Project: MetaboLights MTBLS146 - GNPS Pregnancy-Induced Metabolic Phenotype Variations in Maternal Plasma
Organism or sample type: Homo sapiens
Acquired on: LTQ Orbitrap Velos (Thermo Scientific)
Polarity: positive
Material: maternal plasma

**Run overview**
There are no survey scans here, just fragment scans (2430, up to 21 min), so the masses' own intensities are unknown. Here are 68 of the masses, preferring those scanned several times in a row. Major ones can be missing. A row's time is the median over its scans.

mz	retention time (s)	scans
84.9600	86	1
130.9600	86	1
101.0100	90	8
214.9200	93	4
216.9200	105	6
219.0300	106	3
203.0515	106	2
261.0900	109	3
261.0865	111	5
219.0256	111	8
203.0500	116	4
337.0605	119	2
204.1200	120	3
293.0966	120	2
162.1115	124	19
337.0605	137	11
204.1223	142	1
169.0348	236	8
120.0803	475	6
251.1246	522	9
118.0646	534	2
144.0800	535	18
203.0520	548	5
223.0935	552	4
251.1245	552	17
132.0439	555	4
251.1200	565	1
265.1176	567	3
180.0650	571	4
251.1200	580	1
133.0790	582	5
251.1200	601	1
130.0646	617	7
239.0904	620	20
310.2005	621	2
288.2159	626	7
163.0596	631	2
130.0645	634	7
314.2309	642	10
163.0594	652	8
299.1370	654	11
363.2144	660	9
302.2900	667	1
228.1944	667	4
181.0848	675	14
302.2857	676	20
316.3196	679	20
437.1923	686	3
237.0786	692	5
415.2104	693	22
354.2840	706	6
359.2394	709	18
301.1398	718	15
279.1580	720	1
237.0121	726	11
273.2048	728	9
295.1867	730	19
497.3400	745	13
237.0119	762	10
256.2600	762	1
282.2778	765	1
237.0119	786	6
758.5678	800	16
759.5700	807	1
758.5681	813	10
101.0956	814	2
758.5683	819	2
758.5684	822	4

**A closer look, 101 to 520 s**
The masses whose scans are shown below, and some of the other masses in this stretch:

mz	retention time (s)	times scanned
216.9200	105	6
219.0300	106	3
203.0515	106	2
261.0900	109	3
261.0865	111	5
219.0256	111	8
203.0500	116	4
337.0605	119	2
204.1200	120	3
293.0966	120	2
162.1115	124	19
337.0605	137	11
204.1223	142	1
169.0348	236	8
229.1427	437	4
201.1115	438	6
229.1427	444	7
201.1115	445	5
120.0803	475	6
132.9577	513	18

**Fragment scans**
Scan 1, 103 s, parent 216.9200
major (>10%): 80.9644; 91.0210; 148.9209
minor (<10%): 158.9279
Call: Reads as inorganic or metal-containing ion. A better scan would help confirm this.

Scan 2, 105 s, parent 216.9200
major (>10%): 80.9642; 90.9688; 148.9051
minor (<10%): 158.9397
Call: Reads as inorganic or metal-containing ion. A better scan would help confirm this.

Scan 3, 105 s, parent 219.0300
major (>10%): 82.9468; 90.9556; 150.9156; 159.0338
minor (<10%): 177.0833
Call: Reads as inorganic or metal-containing ion. A better scan would help confirm this.

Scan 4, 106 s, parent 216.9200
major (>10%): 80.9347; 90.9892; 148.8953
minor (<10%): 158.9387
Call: Reads as inorganic or metal-containing ion.

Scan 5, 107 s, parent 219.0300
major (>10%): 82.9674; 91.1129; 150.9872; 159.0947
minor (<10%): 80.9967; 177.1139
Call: Reads as inorganic or metal-containing ion. A better scan would help confirm this.

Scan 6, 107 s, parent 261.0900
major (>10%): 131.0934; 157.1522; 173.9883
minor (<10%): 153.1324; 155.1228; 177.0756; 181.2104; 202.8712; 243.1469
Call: The ion is C8H18N2NaO4S+. A better scan would help confirm this. Much of the strong signal is not assigned to this ion.

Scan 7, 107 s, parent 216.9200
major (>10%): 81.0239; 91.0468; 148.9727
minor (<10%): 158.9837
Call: Reads as inorganic or metal-containing ion. A better scan would help confirm this.

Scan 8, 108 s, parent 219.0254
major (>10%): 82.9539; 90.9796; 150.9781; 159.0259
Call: Reads as inorganic or metal-containing ion. A better scan would help confirm this.

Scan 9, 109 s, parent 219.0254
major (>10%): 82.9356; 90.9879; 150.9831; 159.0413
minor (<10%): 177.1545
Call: Reads as inorganic or metal-containing ion. A better scan would help confirm this.

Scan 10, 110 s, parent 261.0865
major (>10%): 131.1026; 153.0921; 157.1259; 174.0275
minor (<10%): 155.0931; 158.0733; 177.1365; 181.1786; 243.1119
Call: The ion is C8H18N2NaO4S+. A better scan would help confirm this. Much of the strong signal is not assigned to this ion.

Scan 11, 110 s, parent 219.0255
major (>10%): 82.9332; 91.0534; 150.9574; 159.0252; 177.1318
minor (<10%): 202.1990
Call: Reads as inorganic or metal-containing ion. A better scan would help confirm this.

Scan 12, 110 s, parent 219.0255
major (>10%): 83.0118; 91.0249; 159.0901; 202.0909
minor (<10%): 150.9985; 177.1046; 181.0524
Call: Reads as inorganic or metal-containing ion. A better scan would help confirm this.

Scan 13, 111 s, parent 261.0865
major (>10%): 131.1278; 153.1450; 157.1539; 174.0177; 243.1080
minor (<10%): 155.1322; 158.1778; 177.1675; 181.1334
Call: The ion is C8H18N2NaO4S+. A better scan would help confirm this. Much of the strong signal is not assigned to this ion.

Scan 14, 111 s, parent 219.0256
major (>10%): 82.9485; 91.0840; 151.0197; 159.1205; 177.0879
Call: Reads as inorganic or metal-containing ion. A better scan would help confirm this.

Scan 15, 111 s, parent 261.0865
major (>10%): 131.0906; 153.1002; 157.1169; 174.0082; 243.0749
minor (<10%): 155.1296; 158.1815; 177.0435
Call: The ion is C8H18N2NaO4S+. A better scan would help confirm this.

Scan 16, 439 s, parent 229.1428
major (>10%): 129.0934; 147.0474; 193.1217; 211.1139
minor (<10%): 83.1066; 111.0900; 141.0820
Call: Ion formula probably C12H21O4+. A better scan would help confirm this. Much of the strong signal is not assigned to this ion.

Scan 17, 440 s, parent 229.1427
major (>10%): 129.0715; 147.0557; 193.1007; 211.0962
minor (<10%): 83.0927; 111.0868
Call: The ion is C12H21O4+. A better scan would help confirm this. Much of the strong signal is not assigned to this ion.

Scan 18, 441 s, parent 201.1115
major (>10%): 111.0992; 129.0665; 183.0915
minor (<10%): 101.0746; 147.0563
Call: Ion formula probably C10H17O4+. A better scan would help confirm this. Much of the strong signal is not assigned to this ion.

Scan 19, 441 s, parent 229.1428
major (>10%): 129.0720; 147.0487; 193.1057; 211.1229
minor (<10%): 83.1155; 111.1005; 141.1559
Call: Ion formula probably C12H21O4+. A better scan would help confirm this. Much of the strong signal is not assigned to this ion.

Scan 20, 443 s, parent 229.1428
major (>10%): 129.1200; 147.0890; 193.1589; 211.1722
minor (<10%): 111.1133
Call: Ion formula probably C12H21O4+. A better scan would help confirm this. Much of the strong signal is not assigned to this ion.

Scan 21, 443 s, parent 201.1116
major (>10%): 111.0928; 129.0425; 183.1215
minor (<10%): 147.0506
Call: Ion formula probably C10H17O4+. A better scan would help confirm this. Much of the strong signal is not assigned to this ion.

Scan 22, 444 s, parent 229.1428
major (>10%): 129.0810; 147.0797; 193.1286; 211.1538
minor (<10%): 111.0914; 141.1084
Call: Ion formula probably C12H21O4+. A better scan would help confirm this. Much of the strong signal is not assigned to this ion.

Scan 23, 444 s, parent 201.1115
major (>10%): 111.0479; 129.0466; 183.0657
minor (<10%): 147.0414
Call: Ion formula probably C10H17O4+. A better scan would help confirm this. Much of the strong signal is not assigned to this ion.

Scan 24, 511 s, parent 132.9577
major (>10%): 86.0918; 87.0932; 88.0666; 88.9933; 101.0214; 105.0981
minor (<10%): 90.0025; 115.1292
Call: Reads as inorganic or metal-containing ion. A better scan would help confirm this.

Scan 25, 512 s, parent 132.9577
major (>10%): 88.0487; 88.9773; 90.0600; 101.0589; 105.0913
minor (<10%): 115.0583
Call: Reads as inorganic or metal-containing ion. A better scan would help confirm this.

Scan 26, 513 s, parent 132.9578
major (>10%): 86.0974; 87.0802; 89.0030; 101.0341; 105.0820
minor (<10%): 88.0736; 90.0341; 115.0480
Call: Reads as inorganic or metal-containing ion. A better scan would help confirm this.

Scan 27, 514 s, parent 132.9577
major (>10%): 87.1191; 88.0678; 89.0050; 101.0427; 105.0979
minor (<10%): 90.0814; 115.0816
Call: Reads as inorganic or metal-containing ion. A better scan would help confirm this.

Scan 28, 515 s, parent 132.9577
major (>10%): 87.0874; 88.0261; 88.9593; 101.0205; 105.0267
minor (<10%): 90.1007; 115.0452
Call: Reads as inorganic or metal-containing ion. A better scan would help confirm this.

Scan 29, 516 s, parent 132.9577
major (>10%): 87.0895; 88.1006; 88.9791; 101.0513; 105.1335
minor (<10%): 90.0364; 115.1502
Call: Reads as inorganic or metal-containing ion. A better scan would help confirm this.

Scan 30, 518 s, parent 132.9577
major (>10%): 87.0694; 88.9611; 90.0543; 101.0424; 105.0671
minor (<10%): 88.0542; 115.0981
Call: Reads as inorganic or metal-containing ion. A better scan would help confirm this.

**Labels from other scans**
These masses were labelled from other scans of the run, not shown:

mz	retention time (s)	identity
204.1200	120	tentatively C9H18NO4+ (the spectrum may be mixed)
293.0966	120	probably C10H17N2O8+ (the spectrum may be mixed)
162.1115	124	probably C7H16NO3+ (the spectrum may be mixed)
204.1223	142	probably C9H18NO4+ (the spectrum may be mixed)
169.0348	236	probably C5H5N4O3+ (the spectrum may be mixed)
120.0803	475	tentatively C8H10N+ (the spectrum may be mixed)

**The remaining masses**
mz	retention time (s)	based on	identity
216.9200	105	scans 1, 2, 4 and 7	probably an inorganic or metal-containing ion
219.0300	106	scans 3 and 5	probably an inorganic or metal-containing ion
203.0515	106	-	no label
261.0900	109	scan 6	probably C8H18N2NaO4S+ (the spectrum may be mixed)
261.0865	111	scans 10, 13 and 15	probably C8H18N2NaO4S+ (the spectrum may be mixed)
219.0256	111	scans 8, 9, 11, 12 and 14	probably an inorganic or metal-containing ion
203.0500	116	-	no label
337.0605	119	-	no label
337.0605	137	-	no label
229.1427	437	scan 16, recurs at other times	tentatively C12H21O4+ (the spectrum may be mixed) (perhaps background, or a peak's tail)
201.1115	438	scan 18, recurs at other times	tentatively C10H17O4+ (the spectrum may be mixed) (perhaps background, or a peak's tail)
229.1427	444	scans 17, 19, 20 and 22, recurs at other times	probably C12H21O4+ (the spectrum may be mixed) (perhaps background, or a peak's tail)
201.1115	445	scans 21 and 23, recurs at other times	tentatively C10H17O4+ (the spectrum may be mixed) (perhaps background, or a peak's tail)
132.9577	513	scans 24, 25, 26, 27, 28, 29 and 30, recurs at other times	probably an inorganic or metal-containing ion (perhaps background, or a peak's tail)